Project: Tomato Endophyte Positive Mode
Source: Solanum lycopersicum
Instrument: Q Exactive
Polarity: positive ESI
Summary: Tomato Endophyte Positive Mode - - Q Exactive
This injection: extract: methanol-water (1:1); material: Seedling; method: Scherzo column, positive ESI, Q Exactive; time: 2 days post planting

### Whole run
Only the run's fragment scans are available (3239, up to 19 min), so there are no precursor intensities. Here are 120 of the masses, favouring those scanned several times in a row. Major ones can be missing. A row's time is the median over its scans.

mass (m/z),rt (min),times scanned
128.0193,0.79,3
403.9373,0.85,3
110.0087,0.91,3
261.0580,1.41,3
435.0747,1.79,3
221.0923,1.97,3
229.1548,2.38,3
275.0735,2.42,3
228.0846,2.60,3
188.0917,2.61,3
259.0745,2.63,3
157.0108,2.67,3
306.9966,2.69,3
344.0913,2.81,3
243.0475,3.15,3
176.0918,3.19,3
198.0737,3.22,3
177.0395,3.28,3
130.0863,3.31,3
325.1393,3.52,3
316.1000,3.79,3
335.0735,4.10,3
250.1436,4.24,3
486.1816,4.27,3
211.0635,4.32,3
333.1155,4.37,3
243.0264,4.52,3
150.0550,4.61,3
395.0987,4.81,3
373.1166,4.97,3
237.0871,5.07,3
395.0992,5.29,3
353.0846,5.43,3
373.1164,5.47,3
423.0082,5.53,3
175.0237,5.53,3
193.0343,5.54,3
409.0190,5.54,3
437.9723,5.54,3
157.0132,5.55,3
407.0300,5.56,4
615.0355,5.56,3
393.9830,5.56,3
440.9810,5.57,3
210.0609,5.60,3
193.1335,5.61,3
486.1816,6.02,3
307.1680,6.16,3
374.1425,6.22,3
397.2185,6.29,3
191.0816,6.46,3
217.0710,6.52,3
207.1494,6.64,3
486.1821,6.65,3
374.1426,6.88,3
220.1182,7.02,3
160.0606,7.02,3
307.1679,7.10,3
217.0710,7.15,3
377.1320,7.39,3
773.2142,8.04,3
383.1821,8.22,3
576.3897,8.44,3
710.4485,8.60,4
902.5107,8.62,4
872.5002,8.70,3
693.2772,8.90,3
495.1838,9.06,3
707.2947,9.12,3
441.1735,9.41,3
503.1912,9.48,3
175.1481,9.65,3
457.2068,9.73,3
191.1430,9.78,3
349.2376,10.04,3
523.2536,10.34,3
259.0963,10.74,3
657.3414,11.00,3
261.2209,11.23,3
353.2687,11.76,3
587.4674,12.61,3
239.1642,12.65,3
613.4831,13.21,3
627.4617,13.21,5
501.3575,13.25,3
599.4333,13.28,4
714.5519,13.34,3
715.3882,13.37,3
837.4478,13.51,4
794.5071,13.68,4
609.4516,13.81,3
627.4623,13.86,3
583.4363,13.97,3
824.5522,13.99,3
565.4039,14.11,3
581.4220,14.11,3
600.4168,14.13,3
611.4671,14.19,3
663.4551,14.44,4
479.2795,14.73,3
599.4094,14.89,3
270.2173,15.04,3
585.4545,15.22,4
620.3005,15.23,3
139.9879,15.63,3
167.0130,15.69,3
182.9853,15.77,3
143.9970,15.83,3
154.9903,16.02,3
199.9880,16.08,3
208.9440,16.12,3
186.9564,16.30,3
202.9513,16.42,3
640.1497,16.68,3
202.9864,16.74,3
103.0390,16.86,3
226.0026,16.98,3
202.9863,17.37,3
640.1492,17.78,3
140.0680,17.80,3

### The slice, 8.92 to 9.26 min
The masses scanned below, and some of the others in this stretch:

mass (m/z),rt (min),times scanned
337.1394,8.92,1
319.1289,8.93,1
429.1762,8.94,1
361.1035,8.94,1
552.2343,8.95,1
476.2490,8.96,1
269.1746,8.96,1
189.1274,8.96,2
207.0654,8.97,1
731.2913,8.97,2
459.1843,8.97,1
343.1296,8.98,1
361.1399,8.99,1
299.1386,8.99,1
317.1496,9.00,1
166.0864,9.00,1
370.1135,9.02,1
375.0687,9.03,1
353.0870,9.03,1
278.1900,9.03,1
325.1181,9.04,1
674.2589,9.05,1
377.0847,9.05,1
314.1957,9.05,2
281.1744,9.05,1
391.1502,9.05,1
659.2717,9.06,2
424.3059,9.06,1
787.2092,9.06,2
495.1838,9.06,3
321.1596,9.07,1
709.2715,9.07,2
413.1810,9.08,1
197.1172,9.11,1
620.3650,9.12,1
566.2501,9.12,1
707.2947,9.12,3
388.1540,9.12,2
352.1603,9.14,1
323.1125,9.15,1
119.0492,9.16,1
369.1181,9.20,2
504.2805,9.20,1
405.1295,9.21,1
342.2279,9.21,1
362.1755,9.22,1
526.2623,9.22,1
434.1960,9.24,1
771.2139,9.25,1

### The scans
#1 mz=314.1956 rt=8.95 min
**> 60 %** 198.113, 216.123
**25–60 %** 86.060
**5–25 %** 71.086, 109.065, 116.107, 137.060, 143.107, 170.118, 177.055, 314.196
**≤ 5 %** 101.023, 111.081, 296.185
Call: The ion is C16H28NO5+. Confidence 0.99.
Peak formulas, by exact mass:
314.196 = precursor
296.185 = C16H26NO4+ (H2O lost)
216.123 = C10H18NO4+ (C6H10O lost)
198.113 = C10H16NO3+
170.118 = C9H16NO2+
143.107 = C8H15O2+
137.060 = C8H9O2+
116.107 = C6H14NO+
111.081 = C7H11O+
109.065 = C7H9O+
101.023 = C4H5O3+
86.060 = C4H8NO+
71.086 = C5H11+

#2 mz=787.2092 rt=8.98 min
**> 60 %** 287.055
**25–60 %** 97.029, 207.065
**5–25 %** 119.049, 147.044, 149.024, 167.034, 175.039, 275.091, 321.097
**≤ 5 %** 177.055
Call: The ion is C37H39O19+. Confidence 0.98. Likely class: Flavonoids.
Peak formulas, by exact mass:
321.097 = C16H17O7+
287.055 = C15H11O6+
275.091 = C15H15O5+
207.065 = C11H11O4+
177.055 = C10H9O3+
175.039 = C10H7O3+
167.034 = C8H7O4+
149.024 = C8H5O3+
147.044 = C9H7O2+
119.049 = C8H7O+
97.029 = C5H5O2+

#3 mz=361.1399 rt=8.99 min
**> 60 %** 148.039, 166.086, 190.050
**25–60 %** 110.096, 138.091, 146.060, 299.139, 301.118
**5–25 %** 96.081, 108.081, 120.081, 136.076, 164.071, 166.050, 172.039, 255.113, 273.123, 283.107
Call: Ion C18H21N2O6+, likely [M+H]+ of C18H20N2O6; structure open. Confidence 0.96.
Peak formulas, by exact mass:
301.118 = C16H17N2O4+ (C2H4O2 lost)
299.139 = C17H19N2O3+ (CH2O3 lost)
283.107 = C16H15N2O3+ (C2H6O3 lost)
273.123 = C15H17N2O3+ (C3H4O3 lost)
255.113 = C15H15N2O2+
190.050 = C10H8NO3+
172.039 = C10H6NO2+
166.086 = C9H12NO2+
166.050 = C8H8NO3+
164.071 = C9H10NO2+
148.039 = C8H6NO2+
146.060 = C9H8NO+
138.091 = C8H12NO+
136.076 = C8H10NO+
120.081 = C8H10N+
110.096 = C7H12N+
108.081 = C7H10N+
96.081 = C6H10N+

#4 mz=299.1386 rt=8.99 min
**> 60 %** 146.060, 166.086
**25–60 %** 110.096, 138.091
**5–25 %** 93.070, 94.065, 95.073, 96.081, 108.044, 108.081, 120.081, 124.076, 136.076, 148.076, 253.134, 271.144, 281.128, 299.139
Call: The ion is C17H19N2O3+. Confidence 0.99.
Peak formulas, by exact mass:
299.139 = precursor
281.128 = C17H17N2O2+ (H2O lost)
271.144 = C16H19N2O2+ (CO lost)
253.134 = C16H17N2O+ (CH2O2 lost)
166.086 = C9H12NO2+
148.076 = C9H10NO+
146.060 = C9H8NO+
138.091 = C8H12NO+
136.076 = C8H10NO+
124.076 = C7H10NO+
120.081 = C8H10N+
110.096 = C7H12N+
108.081 = C7H10N+
108.044 = C6H6NO+
96.081 = C6H10N+
94.065 = C6H8N+
93.070 = C7H9+

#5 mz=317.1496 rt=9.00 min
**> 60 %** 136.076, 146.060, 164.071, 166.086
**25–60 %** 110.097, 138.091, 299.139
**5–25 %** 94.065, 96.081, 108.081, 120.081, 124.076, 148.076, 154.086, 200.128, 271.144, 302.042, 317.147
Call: Ion C17H21N2O4+, likely [M+H]+ of C17H20N2O4; structure open. Confidence 0.85.
Peak formulas, by exact mass:
317.147 = precursor
299.139 = C17H19N2O3+ (H2O lost)
271.144 = C16H19N2O2+ (CH2O2 lost)
166.086 = C9H12NO2+
164.071 = C9H10NO2+
154.086 = C8H12NO2+
148.076 = C9H10NO+
146.060 = C9H8NO+
138.091 = C8H12NO+
136.076 = C8H10NO+
124.076 = C7H10NO+
120.081 = C8H10N+
110.097 = C7H12N+
108.081 = C7H10N+
96.081 = C6H10N+
94.065 = C6H8N+

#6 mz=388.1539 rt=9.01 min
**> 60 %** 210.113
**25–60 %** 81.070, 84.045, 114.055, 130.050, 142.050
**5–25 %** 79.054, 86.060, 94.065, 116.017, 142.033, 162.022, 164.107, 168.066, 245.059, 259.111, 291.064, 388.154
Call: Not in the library, but it fragments like a known compound (CCC=CCCCNC(CCC(=O)NC(CS)C(=O)NCC(=O)O)C(=O)O) offset by -16.0313 = -CH4. Likely C16H25N3O6S, observed as [M+H]+. The link is tentative.
Peak formulas, by exact mass:
388.154 = precursor
291.064 = C10H15N2O6S+ (C6H11N lost)
245.059 = C9H13N2O4S+
210.113 = C11H16NO3+
164.107 = C10H14NO+
162.022 = C5H8NO3S+
142.050 = C6H8NO3+
142.033 = C6H8NOS+
130.050 = C5H8NO3+
116.017 = C4H6NOS+
114.055 = C5H8NO2+
84.045 = C4H6NO+
81.070 = C6H9+

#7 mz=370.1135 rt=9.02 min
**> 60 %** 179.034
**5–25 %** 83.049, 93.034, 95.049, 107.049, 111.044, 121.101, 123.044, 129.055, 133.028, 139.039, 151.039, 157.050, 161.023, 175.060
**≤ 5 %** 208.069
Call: Ion C16H20NO9+, likely [M+NH4]+ of C16H16O9; structure open. Confidence 0.99.
Structure candidates for C16H16O9 [M+NH4]+, most likely first:
Chlorogenoquinone (Not validated), O=C(C=CC1=CC(=O)C(=O)C=C1)OC1CC(O)(C(=O)O)CC(O)C1O, p=0.18
not listed, p=0.82
Peak formulas, by exact mass:
179.034 = C9H7O4+
175.060 = C7H11O5+
161.023 = C9H5O3+
157.050 = C7H9O4+
151.039 = C8H7O3+
139.039 = C7H7O3+
133.028 = C8H5O2+
129.055 = C6H9O3+
123.044 = C7H7O2+
121.101 = C9H13+
111.044 = C6H7O2+
107.049 = C7H7O+
95.049 = C6H7O+
93.034 = C6H5O+
83.049 = C5H7O+

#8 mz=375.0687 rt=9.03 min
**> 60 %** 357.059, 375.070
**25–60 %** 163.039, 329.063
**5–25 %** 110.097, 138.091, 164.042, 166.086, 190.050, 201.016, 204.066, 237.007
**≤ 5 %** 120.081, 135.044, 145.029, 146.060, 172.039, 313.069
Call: Appears at about the same time as scan 7, and the two masses fit one molecule, C16H16O9, as [M+NH4]+ there and [M+Na]+ here. So this ion is probably C16H16NaO9+.
Structure candidates for C16H16O9 [M+Na]+, most likely first:
Chlorogenoquinone (Not validated), O=C(C=CC1=CC(=O)C(=O)C=C1)OC1CC(O)(C(=O)O)CC(O)C1O, p=0.13
not listed, p=0.87
Peak formulas, by exact mass:
375.070 = precursor
357.059 = C16H14NaO8+ (H2O lost)
329.063 = C15H14NaO7+ (CH2O2 lost)
313.069 = C15H14NaO6+ (CH2O3 lost)
201.016 = C9H6NaO4+
163.039 = C9H7O3+
145.029 = C9H5O2+
135.044 = C8H7O2+

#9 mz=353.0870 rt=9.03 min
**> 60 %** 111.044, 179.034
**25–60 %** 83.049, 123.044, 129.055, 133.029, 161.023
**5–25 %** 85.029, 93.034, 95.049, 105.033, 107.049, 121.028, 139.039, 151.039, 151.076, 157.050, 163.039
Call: Appears at about the same time as scan 7, and together they fit one molecule, C16H16O9, as [M+NH4]+ there and [M+H]+ here. So this ion is probably C16H17O9+.
Structure candidates for C16H16O9 [M+H]+, most likely first:
Chlorogenoquinone (Not validated), O=C(C=CC1=CC(=O)C(=O)C=C1)OC1CC(O)(C(=O)O)CC(O)C1O, p=0.29
not listed, p=0.71
Peak formulas, by exact mass:
179.034 = C9H7O4+
163.039 = C9H7O3+
161.023 = C9H5O3+
157.050 = C7H9O4+
151.076 = C9H11O2+
151.039 = C8H7O3+
139.039 = C7H7O3+
133.029 = C8H5O2+
129.055 = C6H9O3+
123.044 = C7H7O2+
121.028 = C7H5O2+
111.044 = C6H7O2+
107.049 = C7H7O+
105.033 = C7H5O+
95.049 = C6H7O+
93.034 = C6H5O+
85.029 = C4H5O2+
83.049 = C5H7O+

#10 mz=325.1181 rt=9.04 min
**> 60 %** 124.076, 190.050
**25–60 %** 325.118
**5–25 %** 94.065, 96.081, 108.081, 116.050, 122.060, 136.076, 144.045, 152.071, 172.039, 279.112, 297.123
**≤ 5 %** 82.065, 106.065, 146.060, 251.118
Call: Elutes with scan 3, and together they fit one molecule, C18H20N2O6, as [M+H]+ there and [M+H-2H2O]+ here. The ion is then C18H17N2O4+.
Peak formulas, by exact mass:
325.118 = precursor
297.123 = C17H17N2O3+ (CO lost)
279.112 = C17H15N2O2+ (CH2O2 lost)
251.118 = C16H15N2O+ (C2H2O3 lost)
190.050 = C10H8NO3+
172.039 = C10H6NO2+
152.071 = C8H10NO2+
146.060 = C9H8NO+
144.045 = C9H6NO+
136.076 = C8H10NO+
124.076 = C7H10NO+
122.060 = C7H8NO+
116.050 = C8H6N+
108.081 = C7H10N+
106.065 = C7H8N+
96.081 = C6H10N+
94.065 = C6H8N+
82.065 = C5H8N+

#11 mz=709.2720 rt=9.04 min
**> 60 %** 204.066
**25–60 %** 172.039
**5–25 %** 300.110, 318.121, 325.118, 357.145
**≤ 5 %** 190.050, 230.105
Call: Tentative composition C35H41N4O12+. Confidence 0.58.
Structure candidates for C35H40N4O12 [M+H]+, most likely first:
COC(=O)C1C(=O)c2c([nH]c(Cc3[nH]c(C=O)c(C)c3CCO)c2C)C1c1[nH]c(CC2NC(=O)C(C(O)CO)=C2C(=O)O)c(C)c1CCC(=O)O (in silico), p=0.12
not listed, p=0.88
Peak formulas, by exact mass:
357.145 = C19H21N2O5+
325.118 = C18H17N2O4+
318.121 = C16H18N2O5+•
204.066 = C11H10NO3+
190.050 = C10H8NO3+
172.039 = C10H6NO2+

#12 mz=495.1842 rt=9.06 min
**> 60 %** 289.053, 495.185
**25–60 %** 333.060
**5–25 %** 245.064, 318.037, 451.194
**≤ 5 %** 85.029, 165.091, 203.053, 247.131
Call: Ion C22H32NaO11+, likely [M+Na]+ of C22H32O11; structure open. Confidence 0.98.
Peak formulas, by exact mass:
495.185 = precursor
451.194 = C21H32NaO9+ (CO2 lost)
289.053 = C9H14NaO9+
247.131 = C13H20NaO3+
245.064 = C8H14NaO7+
203.053 = C6H12NaO6+
165.091 = C10H13O2+
85.029 = C4H5O2+

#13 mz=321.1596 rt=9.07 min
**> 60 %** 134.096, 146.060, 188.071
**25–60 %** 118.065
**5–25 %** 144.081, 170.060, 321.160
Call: The ion is C20H21N2O2+. Confidence 0.99.
Peak formulas, by exact mass:
321.160 = precursor
188.071 = C11H10NO2+
170.060 = C11H8NO+
146.060 = C9H8NO+
144.081 = C10H10N+
134.096 = C9H12N+
118.065 = C8H8N+

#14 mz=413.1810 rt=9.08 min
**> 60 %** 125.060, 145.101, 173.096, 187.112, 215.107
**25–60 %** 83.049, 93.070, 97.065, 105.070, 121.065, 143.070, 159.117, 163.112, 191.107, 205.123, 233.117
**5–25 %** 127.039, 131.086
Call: The ion is C20H29O9+. Confidence 0.93.
Peak formulas, by exact mass:
233.117 = C14H17O3+
215.107 = C14H15O2+
205.123 = C13H17O2+
191.107 = C12H15O2+
187.112 = C13H15O+
173.096 = C12H13O+
163.112 = C11H15O+
159.117 = C12H15+
145.101 = C11H13+
143.070 = C7H11O3+
131.086 = C10H11+
127.039 = C6H7O3+
125.060 = C7H9O2+
121.065 = C8H9O+
105.070 = C8H9+
97.065 = C6H9O+
93.070 = C7H9+
83.049 = C5H7O+

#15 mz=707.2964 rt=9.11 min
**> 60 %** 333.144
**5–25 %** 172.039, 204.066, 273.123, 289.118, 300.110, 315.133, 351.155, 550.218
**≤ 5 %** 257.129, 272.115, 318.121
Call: Candidate ion formulas, none certain: C41H43N2O9+ 0.17.

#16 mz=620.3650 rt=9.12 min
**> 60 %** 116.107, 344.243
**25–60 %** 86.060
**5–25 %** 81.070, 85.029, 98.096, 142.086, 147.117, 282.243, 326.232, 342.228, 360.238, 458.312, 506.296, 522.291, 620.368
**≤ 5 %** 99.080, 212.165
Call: The ion is C30H54NO12+. Confidence 0.95.
Peak formulas, by exact mass:
620.368 = precursor
522.291 = C24H44NO11+ (C6H10O lost)
506.296 = C24H44NO10+
458.312 = C24H44NO7+
360.238 = C18H34NO6+
344.243 = C18H34NO5+
342.228 = C18H32NO5+
326.232 = C18H32NO4+
282.243 = C17H32NO2+
212.165 = C12H22NO2+
147.117 = C11H15+
142.086 = C7H12NO2+
116.107 = C6H14NO+
99.080 = C6H11O+
98.096 = C6H12N+
86.060 = C4H8NO+
85.029 = C4H5O2+
81.070 = C6H9+

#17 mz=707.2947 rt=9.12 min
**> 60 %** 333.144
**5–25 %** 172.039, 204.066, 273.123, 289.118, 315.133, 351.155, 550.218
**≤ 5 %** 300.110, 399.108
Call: Ion C36H43N4O11+, likely [M+H]+ of C36H42N4O11; structure open. A better scan would help confirm this. Confidence 0.83.
Peak formulas, by exact mass:
550.218 = C29H32N3O8+
351.155 = C17H23N2O6+
333.144 = C17H21N2O5+
315.133 = C17H19N2O4+
289.118 = C15H17N2O4+
273.123 = C15H17N2O3+
204.066 = C11H10NO3+
172.039 = C10H6NO2+

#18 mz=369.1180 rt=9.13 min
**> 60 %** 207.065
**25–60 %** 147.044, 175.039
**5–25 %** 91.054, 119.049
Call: The ion is C17H21O9+. Confidence 1.00.
Peak formulas, by exact mass:
207.065 = C11H11O4+
175.039 = C10H7O3+
147.044 = C9H7O2+
119.049 = C8H7O+
91.054 = C7H7+

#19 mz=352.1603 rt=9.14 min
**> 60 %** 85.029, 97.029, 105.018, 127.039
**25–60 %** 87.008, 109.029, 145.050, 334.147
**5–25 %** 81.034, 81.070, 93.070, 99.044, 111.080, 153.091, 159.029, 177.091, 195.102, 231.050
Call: Ion C14H26NO9+, likely [M+NH4]+ of C14H22O9; structure open. Confidence 0.93.
Structure candidates for C14H22O9 [M+NH4]+, most likely first:
CC(C)=CCOC1OC(COC(=O)CC(=O)O)C(O)C(O)C1O (in silico), p=0.10
C=CC(C)(C)OC1OC(COC(=O)CC(=O)O)C(O)C(O)C1O (in silico), p=0.04
not listed, p=0.86
Peak formulas, by exact mass:
195.102 = C11H15O3+
177.091 = C11H13O2+
159.029 = C6H7O5+
153.091 = C9H13O2+
145.050 = C6H9O4+
127.039 = C6H7O3+
111.080 = C7H11O+
109.029 = C6H5O2+
105.018 = C3H5O4+
99.044 = C5H7O2+
97.029 = C5H5O2+
93.070 = C7H9+
87.008 = C3H3O3+
85.029 = C4H5O2+
81.070 = C6H9+
81.034 = C5H5O+

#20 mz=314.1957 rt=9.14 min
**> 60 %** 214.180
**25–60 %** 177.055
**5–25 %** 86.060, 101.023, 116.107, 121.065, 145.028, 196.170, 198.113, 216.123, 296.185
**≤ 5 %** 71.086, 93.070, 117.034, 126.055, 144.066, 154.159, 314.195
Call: The ion is C16H28NO5+. A better scan would help confirm this. Confidence 0.91.
Peak formulas, by exact mass:
314.195 = precursor
296.185 = C16H26NO4+ (H2O lost)
216.123 = C10H18NO4+ (C6H10O lost)
214.180 = C12H24NO2+
198.113 = C10H16NO3+
196.170 = C12H22NO+
154.159 = C10H20N+
145.028 = C9H5O2+
144.066 = C6H10NO3+
126.055 = C6H8NO2+
121.065 = C8H9O+
117.034 = C8H5O+
116.107 = C6H14NO+
101.023 = C4H5O3+
93.070 = C7H9+
86.060 = C4H8NO+
71.086 = C5H11+

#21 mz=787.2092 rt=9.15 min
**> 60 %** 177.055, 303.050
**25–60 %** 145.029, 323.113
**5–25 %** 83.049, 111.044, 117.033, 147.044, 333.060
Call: The ion is C37H39O19+. Confidence 0.95.
Peak formulas, by exact mass:
333.060 = C16H13O8+
323.113 = C16H19O7+
303.050 = C15H11O7+
177.055 = C10H9O3+
147.044 = C9H7O2+
145.029 = C9H5O2+
117.033 = C8H5O+
111.044 = C6H7O2+
83.049 = C5H7O+

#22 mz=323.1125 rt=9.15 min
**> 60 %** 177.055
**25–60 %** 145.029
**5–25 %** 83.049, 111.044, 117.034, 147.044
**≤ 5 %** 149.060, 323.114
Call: [M+H-H2O]+ of C16H20O8; a weak lead is COc1cc(C=CC(=O)OC2C(C)OC(O)C(O)C2O)ccc1O or something close to it. Confidence 0.52. Likely class: Cinnamic acids and derivatives.
Structure candidates for C16H20O8 [M+H-H2O]+, most likely first:
COc1cc(C=CC(=O)OC2C(C)OC(O)C(O)C2O)ccc1O, p=0.23
COc1cc(C=CC(=O)OC2C(O)C(C)OC(O)C2O)ccc1O, p=0.06
COc1cc(C=CC(=O)OC2C(O)OC(C)C(O)C2O)ccc1O, p=0.06
not listed, p=0.65
Peak formulas, by exact mass:
323.114 = precursor
177.055 = C10H9O3+
149.060 = C9H9O2+
147.044 = C9H7O2+
145.029 = C9H5O2+
117.034 = C8H5O+
111.044 = C6H7O2+
83.049 = C5H7O+

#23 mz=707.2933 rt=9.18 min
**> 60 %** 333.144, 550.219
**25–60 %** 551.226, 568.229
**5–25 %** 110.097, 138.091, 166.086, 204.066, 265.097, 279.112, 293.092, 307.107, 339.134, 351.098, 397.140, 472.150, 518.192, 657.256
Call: Ion C36H43N4O11+, likely [M+H]+ of C36H42N4O11; structure open. Confidence 0.95. Likely class: Tetrapyrroles and derivatives.
Peak formulas, by exact mass:
657.256 = C35H37N4O9+
568.229 = C29H34N3O9+
550.219 = C29H32N3O8+
518.192 = C28H28N3O7+
472.150 = C26H22N3O6+
397.140 = C21H21N2O6+
351.098 = C19H15N2O5+
339.134 = C19H19N2O4+
333.144 = C17H21N2O5+
307.107 = C18H15N2O3+
293.092 = C17H13N2O3+
279.112 = C17H15N2O2+
265.097 = C16H13N2O2+
204.066 = C11H10NO3+
166.086 = C9H12NO2+
138.091 = C8H12NO+
110.097 = C7H12N+

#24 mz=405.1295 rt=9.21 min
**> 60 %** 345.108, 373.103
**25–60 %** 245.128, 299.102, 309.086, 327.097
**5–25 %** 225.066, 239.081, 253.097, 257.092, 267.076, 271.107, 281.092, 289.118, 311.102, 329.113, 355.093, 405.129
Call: Ion C19H21N2O8+, likely [M+H]+ of C19H20N2O8; structure open. Confidence 0.85.
Peak formulas, by exact mass:
405.129 = precursor
373.103 = C18H17N2O7+ (CH4O lost)
355.093 = C18H15N2O6+
345.108 = C17H17N2O6+ (C2H4O2 lost)
329.113 = C17H17N2O5+ (C2H4O3 lost)
327.097 = C17H15N2O5+ (C2H6O3 lost)
311.102 = C17H15N2O4+ (C2H6O4 lost)
309.086 = C17H13N2O4+
299.102 = C16H15N2O4+
289.118 = C15H17N2O4+
281.092 = C16H13N2O3+
271.107 = C15H15N2O3+
267.076 = C15H11N2O3+
257.092 = C14H13N2O3+
253.097 = C15H13N2O2+
245.128 = C14H17N2O2+
239.081 = C14H11N2O2+
225.066 = C13H9N2O2+

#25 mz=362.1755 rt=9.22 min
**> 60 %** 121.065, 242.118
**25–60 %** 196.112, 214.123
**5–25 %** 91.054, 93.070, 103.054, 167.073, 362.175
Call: The ion is C23H24NO3+. Confidence 0.97.
Peak formulas, by exact mass:
362.175 = precursor
242.118 = C15H16NO2+
214.123 = C14H16NO+
196.112 = C14H14N+
121.065 = C8H9O+
103.054 = C8H7+
93.070 = C7H9+
91.054 = C7H7+

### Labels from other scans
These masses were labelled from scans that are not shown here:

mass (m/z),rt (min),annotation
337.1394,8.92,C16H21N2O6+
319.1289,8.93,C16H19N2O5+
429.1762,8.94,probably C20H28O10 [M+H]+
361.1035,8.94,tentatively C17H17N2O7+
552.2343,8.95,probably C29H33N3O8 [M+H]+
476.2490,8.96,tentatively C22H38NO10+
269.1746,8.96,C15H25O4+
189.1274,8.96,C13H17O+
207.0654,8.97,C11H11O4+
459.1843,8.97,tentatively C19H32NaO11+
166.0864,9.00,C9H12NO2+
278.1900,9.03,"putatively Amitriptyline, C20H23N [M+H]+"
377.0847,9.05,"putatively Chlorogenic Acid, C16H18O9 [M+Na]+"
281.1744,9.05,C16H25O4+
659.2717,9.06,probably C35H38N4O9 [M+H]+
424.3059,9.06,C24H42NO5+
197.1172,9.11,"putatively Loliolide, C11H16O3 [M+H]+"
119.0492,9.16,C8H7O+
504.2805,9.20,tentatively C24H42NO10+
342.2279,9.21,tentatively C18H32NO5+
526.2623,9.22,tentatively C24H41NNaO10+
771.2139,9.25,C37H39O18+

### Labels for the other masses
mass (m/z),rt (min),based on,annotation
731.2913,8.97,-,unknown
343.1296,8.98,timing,probably [M+H-H2O]+ of the molecule that gives 361.1399 (C18H20N2O6)
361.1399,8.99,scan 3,probably C18H20N2O6 [M+H]+
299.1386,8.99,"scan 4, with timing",probably [M+H-H2O]+ of the molecule that gives 317.1496 (C17H20N2O4)
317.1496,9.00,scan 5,probably C17H20N2O4 [M+H]+
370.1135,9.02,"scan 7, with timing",probably [M+NH4]+ of the molecule that gives 353.0870 (C16H16O9)
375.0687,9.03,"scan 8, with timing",probably [M+Na]+ of the molecule that gives 353.0870 (C16H16O9)
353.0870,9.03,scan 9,probably C16H16O9 [M+H]+
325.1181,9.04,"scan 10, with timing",probably [M+H-2H2O]+ of the molecule that gives 361.1399 (C18H20N2O6)
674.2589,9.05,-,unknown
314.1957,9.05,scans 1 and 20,C16H28NO5+
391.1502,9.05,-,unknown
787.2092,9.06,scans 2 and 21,C37H39O19+
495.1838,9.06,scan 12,probably C22H32O11 [M+Na]+
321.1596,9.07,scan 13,C20H21N2O2+
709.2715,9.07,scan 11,tentatively C35H41N4O12+
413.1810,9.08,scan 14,C20H29O9+
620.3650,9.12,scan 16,C30H54NO12+
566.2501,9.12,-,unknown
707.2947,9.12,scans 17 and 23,probably C36H42N4O11 [M+H]+
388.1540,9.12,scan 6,probably C16H25N3O6S [M+H]+
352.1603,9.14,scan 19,probably C14H22O9 [M+NH4]+
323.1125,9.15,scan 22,"tentatively COc1cc(C=CC(=O)OC2C(C)OC(O)C(O)C2O)ccc1O or an isomer, C16H20O8 [M+H-H2O]+"
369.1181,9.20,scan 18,C17H21O9+
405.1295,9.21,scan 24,probably C19H20N2O8 [M+H]+
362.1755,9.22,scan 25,C23H24NO3+
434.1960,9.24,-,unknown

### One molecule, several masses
- At 8.99 min, 3 masses probably come from one molecule, C18H20N2O6: 361.1399 [M+H]+, 343.1296 [M+H-H2O]+ and 325.1181 [M+H-2H2O]+.
- At 9.00 min, 2 masses probably come from one molecule, C17H20N2O4: 317.1496 [M+H]+ and 299.1386 [M+H-H2O]+.
- At 9.03 min, 3 masses probably come from one molecule, C16H16O9: 353.0870 [M+H]+, 375.0687 [M+Na]+ and 370.1135 [M+NH4]+.